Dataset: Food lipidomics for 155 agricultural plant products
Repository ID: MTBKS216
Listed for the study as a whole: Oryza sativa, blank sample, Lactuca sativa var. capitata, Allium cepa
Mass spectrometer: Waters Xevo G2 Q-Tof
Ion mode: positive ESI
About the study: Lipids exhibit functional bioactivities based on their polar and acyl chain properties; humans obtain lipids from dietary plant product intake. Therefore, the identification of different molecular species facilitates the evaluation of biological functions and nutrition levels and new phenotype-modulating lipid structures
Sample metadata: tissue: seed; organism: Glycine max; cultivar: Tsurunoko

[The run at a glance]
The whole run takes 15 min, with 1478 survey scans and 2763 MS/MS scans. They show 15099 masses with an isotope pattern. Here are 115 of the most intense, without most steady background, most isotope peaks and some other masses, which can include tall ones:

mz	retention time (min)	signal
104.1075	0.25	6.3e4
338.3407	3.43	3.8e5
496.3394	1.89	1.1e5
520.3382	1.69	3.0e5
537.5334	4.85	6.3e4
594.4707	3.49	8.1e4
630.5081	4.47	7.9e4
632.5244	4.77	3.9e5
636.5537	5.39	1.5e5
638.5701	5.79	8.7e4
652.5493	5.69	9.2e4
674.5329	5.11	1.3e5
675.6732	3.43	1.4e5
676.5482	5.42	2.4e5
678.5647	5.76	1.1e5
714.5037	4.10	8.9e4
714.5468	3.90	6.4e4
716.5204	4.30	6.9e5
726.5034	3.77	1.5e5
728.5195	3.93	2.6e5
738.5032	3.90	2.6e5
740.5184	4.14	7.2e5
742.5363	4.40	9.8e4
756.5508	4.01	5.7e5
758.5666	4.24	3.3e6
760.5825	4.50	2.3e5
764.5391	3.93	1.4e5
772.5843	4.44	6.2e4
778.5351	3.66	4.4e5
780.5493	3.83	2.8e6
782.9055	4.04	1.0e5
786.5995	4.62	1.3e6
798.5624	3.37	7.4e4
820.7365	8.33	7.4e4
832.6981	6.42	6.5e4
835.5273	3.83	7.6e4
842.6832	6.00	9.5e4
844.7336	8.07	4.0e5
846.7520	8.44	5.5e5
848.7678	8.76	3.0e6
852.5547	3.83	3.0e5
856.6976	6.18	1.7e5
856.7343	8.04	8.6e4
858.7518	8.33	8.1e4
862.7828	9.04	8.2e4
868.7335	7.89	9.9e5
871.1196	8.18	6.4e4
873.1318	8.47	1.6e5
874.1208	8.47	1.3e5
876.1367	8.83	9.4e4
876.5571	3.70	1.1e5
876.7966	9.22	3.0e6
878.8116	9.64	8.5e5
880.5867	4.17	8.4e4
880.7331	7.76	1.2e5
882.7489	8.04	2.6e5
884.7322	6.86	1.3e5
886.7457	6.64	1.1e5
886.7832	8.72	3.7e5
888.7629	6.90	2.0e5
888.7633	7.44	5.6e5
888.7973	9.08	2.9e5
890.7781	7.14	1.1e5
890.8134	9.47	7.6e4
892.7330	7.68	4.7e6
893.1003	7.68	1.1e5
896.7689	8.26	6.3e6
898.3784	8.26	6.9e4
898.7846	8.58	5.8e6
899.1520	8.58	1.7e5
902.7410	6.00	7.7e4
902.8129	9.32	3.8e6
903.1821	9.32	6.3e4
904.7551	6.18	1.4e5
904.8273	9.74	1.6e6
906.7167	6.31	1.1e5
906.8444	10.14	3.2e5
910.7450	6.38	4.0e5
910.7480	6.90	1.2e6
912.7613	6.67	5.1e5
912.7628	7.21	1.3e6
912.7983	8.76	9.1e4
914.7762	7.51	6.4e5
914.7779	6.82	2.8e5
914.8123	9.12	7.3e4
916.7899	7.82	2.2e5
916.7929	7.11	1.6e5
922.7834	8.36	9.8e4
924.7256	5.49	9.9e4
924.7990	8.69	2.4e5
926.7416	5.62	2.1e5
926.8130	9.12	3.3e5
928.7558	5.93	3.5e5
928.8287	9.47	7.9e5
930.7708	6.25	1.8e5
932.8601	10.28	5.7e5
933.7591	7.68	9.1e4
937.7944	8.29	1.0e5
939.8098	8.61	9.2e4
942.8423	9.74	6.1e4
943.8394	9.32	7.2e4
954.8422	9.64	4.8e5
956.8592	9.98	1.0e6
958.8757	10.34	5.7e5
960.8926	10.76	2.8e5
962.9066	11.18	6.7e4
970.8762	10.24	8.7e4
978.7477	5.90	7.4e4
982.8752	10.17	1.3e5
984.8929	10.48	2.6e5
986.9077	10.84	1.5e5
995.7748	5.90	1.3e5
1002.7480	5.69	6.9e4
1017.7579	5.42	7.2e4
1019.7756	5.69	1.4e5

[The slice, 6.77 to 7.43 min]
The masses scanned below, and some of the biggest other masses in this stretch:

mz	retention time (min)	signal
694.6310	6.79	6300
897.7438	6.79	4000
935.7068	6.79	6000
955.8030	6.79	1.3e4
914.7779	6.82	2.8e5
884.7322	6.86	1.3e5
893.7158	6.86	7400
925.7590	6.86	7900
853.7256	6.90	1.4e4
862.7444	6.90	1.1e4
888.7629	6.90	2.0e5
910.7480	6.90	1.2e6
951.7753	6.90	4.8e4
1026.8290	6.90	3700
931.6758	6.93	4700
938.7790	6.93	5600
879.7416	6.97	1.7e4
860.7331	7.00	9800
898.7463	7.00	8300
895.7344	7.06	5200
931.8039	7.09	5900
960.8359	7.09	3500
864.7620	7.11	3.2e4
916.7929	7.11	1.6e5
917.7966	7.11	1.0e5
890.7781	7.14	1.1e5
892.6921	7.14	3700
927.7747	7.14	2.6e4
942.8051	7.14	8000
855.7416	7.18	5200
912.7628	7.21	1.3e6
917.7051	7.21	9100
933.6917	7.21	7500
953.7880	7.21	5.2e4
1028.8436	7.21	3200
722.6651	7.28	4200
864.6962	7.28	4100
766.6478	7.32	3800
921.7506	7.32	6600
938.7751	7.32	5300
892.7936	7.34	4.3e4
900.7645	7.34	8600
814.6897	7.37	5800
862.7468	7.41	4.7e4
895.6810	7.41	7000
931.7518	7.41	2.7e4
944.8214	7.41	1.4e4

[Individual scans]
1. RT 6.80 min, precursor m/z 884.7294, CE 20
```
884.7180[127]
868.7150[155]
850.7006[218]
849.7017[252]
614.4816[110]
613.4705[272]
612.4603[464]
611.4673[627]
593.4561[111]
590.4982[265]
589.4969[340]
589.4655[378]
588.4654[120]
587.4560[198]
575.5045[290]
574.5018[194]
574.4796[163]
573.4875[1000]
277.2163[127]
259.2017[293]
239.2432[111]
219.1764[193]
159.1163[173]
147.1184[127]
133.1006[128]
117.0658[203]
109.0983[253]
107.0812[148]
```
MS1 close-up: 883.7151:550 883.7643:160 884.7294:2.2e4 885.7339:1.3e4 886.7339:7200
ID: Composition C55H98NO7+; not identified further. Confidence 0.97.
Peaks: 133.1006 C10H13+; 159.1163 C12H15+; 277.2163 C18H29O2+; 573.4875 C37H65O4+; 574.5018 C33H68NO6+; 575.5045 C37H67O4+; 587.4560 C36H61NO5+•; 588.4654 C36H62NO5+; 590.4982 C33H68NO7+; 611.4673 C39H63O5+; 612.4603 C38H62NO5+; 613.4705 C38H63NO5+•; 614.4816 C38H64NO5+; 849.7017 C55H93O6+; 850.7006 C55H94O6+•; 868.7150 C55H96O7+•

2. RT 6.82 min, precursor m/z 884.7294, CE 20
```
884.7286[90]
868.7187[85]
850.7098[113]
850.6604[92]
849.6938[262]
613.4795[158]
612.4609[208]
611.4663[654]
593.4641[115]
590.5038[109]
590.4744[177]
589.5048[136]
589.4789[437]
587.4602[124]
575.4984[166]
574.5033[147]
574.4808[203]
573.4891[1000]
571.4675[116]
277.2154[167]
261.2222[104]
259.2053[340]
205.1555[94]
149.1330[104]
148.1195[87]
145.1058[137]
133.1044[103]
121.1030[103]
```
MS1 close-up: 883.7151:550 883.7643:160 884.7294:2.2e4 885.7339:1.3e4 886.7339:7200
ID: Composition C55H98NO7+; not identified further. Confidence 1.00. Class: Glycerolipids.
Peaks: 149.1330 C11H17+; 259.2053 C18H27O+; 261.2222 C18H29O+; 277.2154 C18H29O2+; 573.4891 C37H65O4+; 574.4808 C36H64NO4+; 574.5033 C33H68NO6+; 589.4789 C37H65O5+; 589.5048 C34H69O7+; 590.4744 C36H64NO5+; 590.5038 C41H66O2+•; 593.4641 C35H63NO6+•; 611.4663 C39H63O5+; 612.4609 C38H62NO5+; 613.4795 C39H65O5+; 849.6938 C55H93O6+; 850.7098 C55H94O6+•; 884.7286 C55H98NO7+ precursor

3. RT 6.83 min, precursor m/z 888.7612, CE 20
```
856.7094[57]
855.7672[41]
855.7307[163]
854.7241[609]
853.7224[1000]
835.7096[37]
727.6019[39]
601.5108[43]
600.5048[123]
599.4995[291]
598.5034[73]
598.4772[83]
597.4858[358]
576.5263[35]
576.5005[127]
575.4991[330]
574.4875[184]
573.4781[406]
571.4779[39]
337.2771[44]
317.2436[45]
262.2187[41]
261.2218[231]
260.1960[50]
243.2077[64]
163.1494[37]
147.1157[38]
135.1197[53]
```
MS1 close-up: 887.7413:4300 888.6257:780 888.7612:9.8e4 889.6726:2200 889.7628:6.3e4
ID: Composition C55H102NO7+; not identified further. Confidence 0.98.
Peaks: 261.2218 C18H29O+; 573.4781 C36H63NO4+•; 575.4991 C37H67O4+; 598.5034 C35H68NO6+; 599.4995 C39H67O4+; 853.7224 C55H97O6+; 854.7241 C54H96NO6+; 855.7307 C54H97NO6+•

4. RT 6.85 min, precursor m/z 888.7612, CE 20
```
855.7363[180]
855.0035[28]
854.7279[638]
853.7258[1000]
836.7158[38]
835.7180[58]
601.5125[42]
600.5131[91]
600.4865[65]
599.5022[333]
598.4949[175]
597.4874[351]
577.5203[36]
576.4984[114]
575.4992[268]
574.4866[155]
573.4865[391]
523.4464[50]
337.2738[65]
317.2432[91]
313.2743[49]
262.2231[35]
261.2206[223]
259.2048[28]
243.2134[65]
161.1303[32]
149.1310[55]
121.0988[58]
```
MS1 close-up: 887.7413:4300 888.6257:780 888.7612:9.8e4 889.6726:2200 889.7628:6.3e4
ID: Composition C55H102NO7+; not identified further. Confidence 0.98.
Peaks: 261.2206 C18H29O+; 313.2743 C19H37O3+; 337.2738 C21H37O3+; 573.4865 C37H65O4+; 574.4866 C36H64NO4+; 575.4992 C37H67O4+; 576.4984 C36H66NO4+; 598.4949 C39H66O4+•; 599.5022 C39H67O4+; 600.4865 C34H66NO7+; 835.7180 C55H95O5+; 853.7258 C55H97O6+; 854.7279 C54H96NO6+; 855.7363 C54H97NO6+•

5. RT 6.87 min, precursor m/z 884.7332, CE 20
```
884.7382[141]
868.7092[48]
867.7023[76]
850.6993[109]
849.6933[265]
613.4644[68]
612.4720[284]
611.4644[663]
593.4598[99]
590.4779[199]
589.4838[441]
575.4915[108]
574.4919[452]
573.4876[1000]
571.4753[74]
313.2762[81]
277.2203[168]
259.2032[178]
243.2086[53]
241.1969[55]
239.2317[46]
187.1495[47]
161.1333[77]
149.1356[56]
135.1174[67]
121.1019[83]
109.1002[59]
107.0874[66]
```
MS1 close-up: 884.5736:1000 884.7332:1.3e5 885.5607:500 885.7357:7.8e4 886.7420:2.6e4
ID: Tentative: TG 52:6;O (C55H94O7, [M+NH4]+).
Peaks: 109.1002 C8H13+; 121.1019 C9H13+; 135.1174 C10H15+; 161.1333 C12H17+; 187.1495 C14H19+; 241.1969 C18H25+; 571.4753 C37H63O4+; 573.4876 C37H65O4+; 589.4838 C37H65O5+; 590.4779 C36H64NO5+; 611.4644 C39H63O5+; 612.4720 C39H64O5+•; 849.6933 C55H93O6+; 884.7382 C55H98NO7+ precursor

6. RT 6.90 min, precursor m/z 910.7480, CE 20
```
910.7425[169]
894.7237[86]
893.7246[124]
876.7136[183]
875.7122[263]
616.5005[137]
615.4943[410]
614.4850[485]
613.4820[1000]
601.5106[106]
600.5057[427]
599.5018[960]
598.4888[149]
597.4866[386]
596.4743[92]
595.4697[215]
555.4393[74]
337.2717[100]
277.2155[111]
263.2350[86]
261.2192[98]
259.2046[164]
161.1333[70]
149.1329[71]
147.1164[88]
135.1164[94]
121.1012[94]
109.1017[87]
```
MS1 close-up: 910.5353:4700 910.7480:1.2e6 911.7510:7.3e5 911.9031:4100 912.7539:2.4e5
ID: Composition C55H101NNaO7+; not identified further. This ion alone may not settle the call. Confidence 0.94.
Peaks: 109.1017 C8H13+; 121.1012 C9H13+; 135.1164 C10H15+; 147.1164 C11H15+; 149.1329 C11H17+; 161.1333 C12H17+; 261.2192 C16H30NaO+; 595.4697 C37H64NaO4+; 893.7246 C55H98NaO7+; 910.7425 C55H101NNaO7+ precursor

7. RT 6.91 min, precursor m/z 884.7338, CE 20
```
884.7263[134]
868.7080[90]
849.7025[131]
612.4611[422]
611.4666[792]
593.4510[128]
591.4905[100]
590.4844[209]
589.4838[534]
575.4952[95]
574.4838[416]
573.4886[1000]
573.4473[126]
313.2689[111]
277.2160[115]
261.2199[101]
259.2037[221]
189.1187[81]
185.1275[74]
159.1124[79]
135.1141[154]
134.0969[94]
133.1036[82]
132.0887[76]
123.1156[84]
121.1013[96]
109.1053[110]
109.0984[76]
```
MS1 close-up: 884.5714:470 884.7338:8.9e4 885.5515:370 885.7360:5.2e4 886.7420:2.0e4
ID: Composition C55H98NO7+; not identified further. Confidence 1.00.
Peaks: 121.1013 C9H13+; 261.2199 C18H29O+; 277.2160 C18H29O2+; 573.4473 C36H61O5+; 573.4886 C37H65O4+; 574.4838 C36H64NO4+; 589.4838 C37H65O5+; 611.4666 C39H63O5+; 612.4611 C38H62NO5+; 849.7025 C55H93O6+; 868.7080 C54H94NO7+; 884.7263 C55H98NO7+ precursor

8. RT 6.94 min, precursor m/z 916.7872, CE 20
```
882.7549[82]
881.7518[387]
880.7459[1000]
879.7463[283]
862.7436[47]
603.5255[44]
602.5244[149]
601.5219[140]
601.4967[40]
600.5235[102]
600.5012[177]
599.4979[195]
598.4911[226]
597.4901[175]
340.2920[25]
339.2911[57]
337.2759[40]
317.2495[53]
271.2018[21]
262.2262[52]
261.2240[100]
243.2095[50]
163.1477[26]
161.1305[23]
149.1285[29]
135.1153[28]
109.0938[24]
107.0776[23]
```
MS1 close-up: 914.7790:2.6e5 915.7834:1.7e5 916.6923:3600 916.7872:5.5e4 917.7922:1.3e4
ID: Likely formula C57H102O7 ([M+NH4]+, ion C57H106NO7+). This scan alone may not settle the call. Confidence 0.92.
Peaks: 243.2095 C18H27+; 317.2495 C21H33O2+; 339.2911 C21H39O3+; 598.4911 C39H66O4+•; 600.5012 C38H66NO4+; 600.5235 C35H70NO6+; 601.5219 C39H69O4+; 602.5244 C39H70O4+•; 880.7459 C57H100O6+•

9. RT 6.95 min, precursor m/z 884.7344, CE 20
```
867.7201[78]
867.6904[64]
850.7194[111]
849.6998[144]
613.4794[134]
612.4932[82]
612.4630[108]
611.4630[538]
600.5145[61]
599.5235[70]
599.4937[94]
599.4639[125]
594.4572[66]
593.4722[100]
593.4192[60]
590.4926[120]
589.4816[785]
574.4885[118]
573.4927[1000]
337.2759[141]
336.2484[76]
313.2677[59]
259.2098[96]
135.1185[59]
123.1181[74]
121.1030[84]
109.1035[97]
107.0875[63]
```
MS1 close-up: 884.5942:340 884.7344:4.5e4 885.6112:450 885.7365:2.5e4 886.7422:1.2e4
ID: Best ion formula, uncertain: C55H98NO7+. Confidence 0.77. Class: Glycerolipids.
Peaks: 589.4816 C37H65O5+; 590.4926 C37H66O5+•; 599.4639 C38H63O5+; 599.5235 C36H71O6+; 611.4630 C39H63O5+; 612.4630 C38H62NO5+; 613.4794 C39H65O5+; 849.6998 C55H93O6+

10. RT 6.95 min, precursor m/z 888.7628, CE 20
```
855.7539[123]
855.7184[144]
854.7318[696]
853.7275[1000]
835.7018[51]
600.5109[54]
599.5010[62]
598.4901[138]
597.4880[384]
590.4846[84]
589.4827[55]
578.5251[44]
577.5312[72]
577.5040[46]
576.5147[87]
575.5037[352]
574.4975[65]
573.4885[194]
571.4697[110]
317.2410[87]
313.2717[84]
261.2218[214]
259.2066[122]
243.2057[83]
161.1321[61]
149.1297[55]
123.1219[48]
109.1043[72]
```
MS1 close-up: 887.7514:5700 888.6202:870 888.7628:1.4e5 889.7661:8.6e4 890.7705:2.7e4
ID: Likely formula C55H98O7 ([M+NH4]+, ion C55H102NO7+). This scan alone may not settle the call. Confidence 0.79.
Peaks: 161.1321 C12H17+; 259.2066 C18H27O+; 261.2218 C18H29O+; 313.2717 C19H37O3+; 571.4697 C37H63O4+; 573.4885 C37H65O4+; 575.5037 C37H67O4+; 577.5040 C33H69O7+; 589.4827 C37H65O5+; 599.5010 C39H67O4+; 853.7275 C55H97O6+; 854.7318 C55H98O6+•

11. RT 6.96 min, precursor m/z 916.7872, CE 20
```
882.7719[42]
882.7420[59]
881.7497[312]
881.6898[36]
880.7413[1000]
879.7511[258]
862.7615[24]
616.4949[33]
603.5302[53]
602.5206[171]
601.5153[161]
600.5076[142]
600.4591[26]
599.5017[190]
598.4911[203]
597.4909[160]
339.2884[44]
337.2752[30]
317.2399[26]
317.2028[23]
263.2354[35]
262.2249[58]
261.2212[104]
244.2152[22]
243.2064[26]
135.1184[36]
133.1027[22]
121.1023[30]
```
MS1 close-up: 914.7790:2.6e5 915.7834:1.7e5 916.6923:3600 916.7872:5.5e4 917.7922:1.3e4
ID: Composition C57H106NO7+; not identified further. This scan alone may not settle the call. Much of the strong signal is not assigned to this ion.

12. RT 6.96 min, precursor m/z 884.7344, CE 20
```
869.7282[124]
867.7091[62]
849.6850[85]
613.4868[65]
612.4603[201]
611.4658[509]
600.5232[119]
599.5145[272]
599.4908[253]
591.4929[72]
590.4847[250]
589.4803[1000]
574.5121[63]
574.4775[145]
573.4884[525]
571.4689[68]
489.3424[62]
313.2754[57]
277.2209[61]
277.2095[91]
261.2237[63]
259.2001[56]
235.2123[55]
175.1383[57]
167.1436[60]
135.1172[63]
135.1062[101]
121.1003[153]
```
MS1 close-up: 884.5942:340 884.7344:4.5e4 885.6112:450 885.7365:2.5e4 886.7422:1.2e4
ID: Best ion formula, uncertain: C55H98NO7+. Confidence 0.61.
Peaks: 121.1003 C9H13+; 135.1172 C10H15+; 167.1436 C11H19O+; 313.2754 C19H37O3+; 571.4689 C37H63O4+; 573.4884 C37H65O4+; 589.4803 C37H65O5+; 600.5232 C35H70NO6+; 611.4658 C39H63O5+; 612.4603 C38H62NO5+; 613.4868 C39H65O5+; 867.7091 C55H95O7+

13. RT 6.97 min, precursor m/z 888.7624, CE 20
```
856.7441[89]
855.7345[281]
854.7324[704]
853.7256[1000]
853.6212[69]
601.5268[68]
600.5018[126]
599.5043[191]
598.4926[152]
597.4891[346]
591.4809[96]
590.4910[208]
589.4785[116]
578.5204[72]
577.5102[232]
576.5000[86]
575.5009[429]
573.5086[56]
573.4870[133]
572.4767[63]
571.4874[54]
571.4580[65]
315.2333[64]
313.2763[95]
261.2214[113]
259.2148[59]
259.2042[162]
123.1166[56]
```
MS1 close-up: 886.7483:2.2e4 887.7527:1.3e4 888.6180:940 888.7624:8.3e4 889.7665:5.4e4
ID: Best ion formula, uncertain: C55H102NO7+. Confidence 0.76.
Peaks: 123.1166 C9H15+; 259.2042 C18H27O+; 261.2214 C18H29O+; 315.2333 C21H31O2+; 571.4580 C33H63O7+; 573.4870 C37H65O4+; 573.5086 C34H69O6+; 575.5009 C37H67O4+; 576.5000 C36H66NO4+; 577.5102 C36H67NO4+•; 589.4785 C37H65O5+; 590.4910 C37H66O5+•; 599.5043 C39H67O4+; 600.5018 C38H66NO4+; 853.7256 C55H97O6+; 854.7324 C55H98O6+•; 856.7441 C54H98NO6+

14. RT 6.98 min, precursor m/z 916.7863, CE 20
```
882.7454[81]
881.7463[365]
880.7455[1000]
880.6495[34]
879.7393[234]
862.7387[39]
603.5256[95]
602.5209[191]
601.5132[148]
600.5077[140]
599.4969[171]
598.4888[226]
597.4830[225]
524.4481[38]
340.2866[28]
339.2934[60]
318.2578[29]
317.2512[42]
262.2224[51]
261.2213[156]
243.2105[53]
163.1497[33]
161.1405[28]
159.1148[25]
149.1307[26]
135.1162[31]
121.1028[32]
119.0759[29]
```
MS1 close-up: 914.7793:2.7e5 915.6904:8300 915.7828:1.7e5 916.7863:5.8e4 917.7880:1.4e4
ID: Composition C57H106NO7+; not identified further. This scan alone may not settle the call.

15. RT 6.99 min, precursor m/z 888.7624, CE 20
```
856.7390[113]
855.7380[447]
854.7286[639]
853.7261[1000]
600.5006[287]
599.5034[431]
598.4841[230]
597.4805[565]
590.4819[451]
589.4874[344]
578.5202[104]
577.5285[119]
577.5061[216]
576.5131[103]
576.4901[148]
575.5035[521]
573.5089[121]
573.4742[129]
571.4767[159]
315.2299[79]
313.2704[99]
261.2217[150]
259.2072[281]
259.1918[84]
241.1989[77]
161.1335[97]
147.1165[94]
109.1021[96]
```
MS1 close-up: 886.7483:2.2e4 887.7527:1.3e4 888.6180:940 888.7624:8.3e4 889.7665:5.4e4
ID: Best ion formula, uncertain: C55H102NO7+. Confidence 0.76.
Peaks: 109.1021 C8H13+; 147.1165 C11H15+; 161.1335 C12H17+; 259.1918 C14H27O4+; 259.2072 C18H27O+; 261.2217 C18H29O+; 315.2299 C21H31O2+; 573.4742 C33H65O7+; 573.5089 C34H69O6+; 575.5035 C37H67O4+; 576.5131 C37H68O4+•; 577.5061 C33H69O7+; 590.4819 C36H64NO5+; 599.5034 C39H67O4+; 600.5006 C38H66NO4+; 853.7261 C55H97O6+; 854.7286 C54H96NO6+

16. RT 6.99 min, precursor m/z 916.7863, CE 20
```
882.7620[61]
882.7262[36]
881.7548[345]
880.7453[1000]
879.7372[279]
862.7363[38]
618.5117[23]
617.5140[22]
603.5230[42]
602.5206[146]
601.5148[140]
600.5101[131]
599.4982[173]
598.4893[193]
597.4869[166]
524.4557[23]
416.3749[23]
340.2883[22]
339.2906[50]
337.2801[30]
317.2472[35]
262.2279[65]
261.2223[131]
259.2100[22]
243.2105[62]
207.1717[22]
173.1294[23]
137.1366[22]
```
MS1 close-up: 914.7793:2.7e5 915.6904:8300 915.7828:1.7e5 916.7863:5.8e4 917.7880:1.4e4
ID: Likely formula C57H102O7 ([M+NH4]+, ion C57H106NO7+). This scan alone may not settle the call. Confidence 0.92.
Peaks: 243.2105 C18H27+; 261.2223 C18H29O+; 339.2906 C21H39O3+; 600.5101 C39H68O4+•; 601.5148 C39H69O4+; 880.7453 C57H100O6+•; 881.7548 C57H101O6+

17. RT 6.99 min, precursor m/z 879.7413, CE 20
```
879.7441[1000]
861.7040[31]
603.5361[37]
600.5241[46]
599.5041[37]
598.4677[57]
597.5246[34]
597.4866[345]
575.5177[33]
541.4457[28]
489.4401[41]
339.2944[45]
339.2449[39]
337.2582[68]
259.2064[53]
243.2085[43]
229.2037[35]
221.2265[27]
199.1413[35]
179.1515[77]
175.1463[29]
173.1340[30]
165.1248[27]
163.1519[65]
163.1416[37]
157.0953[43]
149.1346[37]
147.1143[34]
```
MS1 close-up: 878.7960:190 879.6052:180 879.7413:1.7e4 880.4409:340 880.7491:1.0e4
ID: Likely formula C57H98O6 ([M+H]+, ion C57H99O6+). Confidence 0.89. Class: Glycerolipids.
Peaks: 221.2265 C16H29+; 259.2064 C18H27O+; 337.2582 C17H37O6+; 541.4457 C32H61O6+; 575.5177 C41H67O+; 597.4866 C39H65O4+; 597.5246 C40H69O3+; 599.5041 C39H67O4+; 600.5241 C43H68O+•; 603.5361 C39H71O4+; 879.7441 C57H99O6+ precursor

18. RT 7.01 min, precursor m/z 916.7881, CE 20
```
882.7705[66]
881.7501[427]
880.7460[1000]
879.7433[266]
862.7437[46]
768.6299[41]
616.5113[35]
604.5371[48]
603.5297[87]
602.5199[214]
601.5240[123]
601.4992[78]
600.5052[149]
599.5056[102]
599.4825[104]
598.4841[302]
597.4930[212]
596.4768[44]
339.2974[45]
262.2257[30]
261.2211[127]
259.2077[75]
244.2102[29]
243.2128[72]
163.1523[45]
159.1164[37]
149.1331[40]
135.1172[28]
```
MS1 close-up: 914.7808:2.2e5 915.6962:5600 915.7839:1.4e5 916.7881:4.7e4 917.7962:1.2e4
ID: Composition C57H106NO7+; not identified further. This scan alone may not settle the call. Confidence 0.98.
Peaks: 261.2211 C18H29O+; 599.5056 C39H67O4+; 862.7437 C53H100NO7+; 880.7460 C57H100O6+•

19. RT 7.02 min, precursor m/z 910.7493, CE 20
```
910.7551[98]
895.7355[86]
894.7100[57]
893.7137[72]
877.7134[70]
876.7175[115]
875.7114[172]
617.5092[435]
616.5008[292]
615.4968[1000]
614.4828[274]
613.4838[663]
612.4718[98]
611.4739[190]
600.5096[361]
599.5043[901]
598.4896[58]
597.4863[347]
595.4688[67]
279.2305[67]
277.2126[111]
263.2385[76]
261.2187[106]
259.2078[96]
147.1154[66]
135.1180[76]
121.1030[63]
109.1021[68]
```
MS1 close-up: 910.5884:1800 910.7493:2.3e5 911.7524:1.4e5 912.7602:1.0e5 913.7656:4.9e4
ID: Best ion formula, uncertain: C57H100NO7+.
Peaks: 109.1021 C8H13+; 135.1180 C10H15+; 263.2385 C18H31O+; 279.2305 C18H31O2+; 595.4688 C39H63O4+; 597.4863 C39H65O4+; 599.5043 C39H67O4+; 611.4739 C35H65NO7+•; 613.4838 C39H65O5+; 615.4968 C39H67O5+; 875.7114 C57H95O6+; 876.7175 C57H96O6+•; 910.7551 C57H100NO7+ precursor

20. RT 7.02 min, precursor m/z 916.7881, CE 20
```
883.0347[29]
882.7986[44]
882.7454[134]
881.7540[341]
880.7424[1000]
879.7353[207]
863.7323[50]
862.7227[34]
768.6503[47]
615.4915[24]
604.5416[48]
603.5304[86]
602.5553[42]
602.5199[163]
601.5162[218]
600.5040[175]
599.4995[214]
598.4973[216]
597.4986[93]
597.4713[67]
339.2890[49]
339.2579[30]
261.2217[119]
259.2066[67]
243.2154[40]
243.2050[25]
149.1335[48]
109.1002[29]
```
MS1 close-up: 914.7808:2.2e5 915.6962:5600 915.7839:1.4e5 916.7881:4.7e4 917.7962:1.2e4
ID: Composition C57H106NO7+; not identified further. This scan alone may not settle the call.

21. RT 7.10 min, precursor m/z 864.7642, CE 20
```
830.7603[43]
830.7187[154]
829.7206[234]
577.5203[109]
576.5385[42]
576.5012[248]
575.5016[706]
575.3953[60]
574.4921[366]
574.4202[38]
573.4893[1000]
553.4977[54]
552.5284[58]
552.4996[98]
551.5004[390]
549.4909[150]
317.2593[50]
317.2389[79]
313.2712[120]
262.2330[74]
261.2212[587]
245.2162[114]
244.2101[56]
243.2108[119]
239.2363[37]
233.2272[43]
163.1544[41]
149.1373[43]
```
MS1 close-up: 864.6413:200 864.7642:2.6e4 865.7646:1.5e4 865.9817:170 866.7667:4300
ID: Composition C53H102NO7+; not identified further. Confidence 0.97.
Peaks: 233.2272 C17H29+; 243.2108 C18H27+; 261.2212 C18H29O+; 549.4909 C35H65O4+; 551.5004 C35H67O4+; 552.4996 C34H66NO4+; 575.5016 C37H67O4+; 576.5012 C36H66NO4+; 576.5385 C37H70NO3+; 577.5203 C37H69O4+; 830.7187 C52H96NO6+

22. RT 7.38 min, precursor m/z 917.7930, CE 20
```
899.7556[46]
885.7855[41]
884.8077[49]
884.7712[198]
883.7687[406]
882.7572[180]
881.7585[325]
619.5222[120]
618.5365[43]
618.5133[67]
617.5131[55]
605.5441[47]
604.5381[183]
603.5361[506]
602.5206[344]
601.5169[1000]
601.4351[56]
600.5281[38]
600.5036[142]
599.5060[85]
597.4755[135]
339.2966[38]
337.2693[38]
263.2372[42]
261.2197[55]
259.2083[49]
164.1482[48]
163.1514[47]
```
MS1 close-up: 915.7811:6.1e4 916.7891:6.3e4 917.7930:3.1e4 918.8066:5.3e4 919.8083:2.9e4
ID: Best ion formula, uncertain: C57H106NO7+.

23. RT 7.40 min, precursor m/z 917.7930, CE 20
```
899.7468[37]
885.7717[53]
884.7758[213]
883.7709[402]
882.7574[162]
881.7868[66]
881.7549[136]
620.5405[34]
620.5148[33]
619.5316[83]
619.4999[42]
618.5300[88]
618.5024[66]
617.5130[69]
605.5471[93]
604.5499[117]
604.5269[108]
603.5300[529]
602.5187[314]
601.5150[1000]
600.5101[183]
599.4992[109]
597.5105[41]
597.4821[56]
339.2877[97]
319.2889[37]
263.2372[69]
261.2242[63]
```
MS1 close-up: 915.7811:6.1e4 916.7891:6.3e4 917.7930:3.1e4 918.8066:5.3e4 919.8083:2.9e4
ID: Composition C57H106NO7+; not identified further. What was isolated is the M+1 isotope of that ion. Confidence 0.93.

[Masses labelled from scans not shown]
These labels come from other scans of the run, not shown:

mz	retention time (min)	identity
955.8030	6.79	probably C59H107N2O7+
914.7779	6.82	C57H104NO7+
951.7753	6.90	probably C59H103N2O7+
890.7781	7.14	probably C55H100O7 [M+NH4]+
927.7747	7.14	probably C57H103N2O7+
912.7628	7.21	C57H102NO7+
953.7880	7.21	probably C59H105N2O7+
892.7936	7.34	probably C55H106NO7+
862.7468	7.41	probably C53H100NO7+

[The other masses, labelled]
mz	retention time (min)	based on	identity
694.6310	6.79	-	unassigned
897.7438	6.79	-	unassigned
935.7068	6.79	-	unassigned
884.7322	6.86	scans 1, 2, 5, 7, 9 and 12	tentatively TG 52:6;O or an isomer, C55H94O7 [M+NH4]+
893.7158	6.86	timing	probably [M+Na]+ of the molecule that gives 888.7629 (C55H98O7)
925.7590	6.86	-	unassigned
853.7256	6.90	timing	probably [M+H-H2O]+ of the molecule that gives 888.7629 (C55H98O7)
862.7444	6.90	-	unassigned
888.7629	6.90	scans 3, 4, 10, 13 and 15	probably C55H98O7 [M+NH4]+
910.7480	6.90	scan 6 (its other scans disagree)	probably C55H101NNaO7+
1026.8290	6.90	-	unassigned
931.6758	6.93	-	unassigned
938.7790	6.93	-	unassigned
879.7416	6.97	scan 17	probably C57H98O6 [M+H]+
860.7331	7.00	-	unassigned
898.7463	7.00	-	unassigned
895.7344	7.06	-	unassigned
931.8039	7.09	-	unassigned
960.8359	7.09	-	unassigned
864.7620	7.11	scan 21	C53H102NO7+
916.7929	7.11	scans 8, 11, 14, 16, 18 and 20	probably C57H102O7 [M+NH4]+
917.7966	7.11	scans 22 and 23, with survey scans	probably an isotope peak of 916.7929
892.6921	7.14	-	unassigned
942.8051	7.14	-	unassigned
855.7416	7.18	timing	probably [M+H-H2O]+ of the molecule that gives 890.7781 (C55H100O7)
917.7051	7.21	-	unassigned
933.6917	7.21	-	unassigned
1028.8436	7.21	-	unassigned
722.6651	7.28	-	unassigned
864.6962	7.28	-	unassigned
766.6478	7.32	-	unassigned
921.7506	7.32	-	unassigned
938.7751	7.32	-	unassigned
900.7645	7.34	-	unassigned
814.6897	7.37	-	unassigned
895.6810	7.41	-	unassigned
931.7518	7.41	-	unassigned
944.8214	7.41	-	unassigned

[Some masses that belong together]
- At 6.90 min, 3 masses probably come from one molecule, C55H98O7: 888.7629 [M+NH4]+, 893.7158 [M+Na]+ and 853.7256 [M+H-H2O]+.
- At 7.14 min, 2 masses probably come from one molecule, C55H100O7: 890.7781 [M+NH4]+ and 855.7416 [M+H-H2O]+.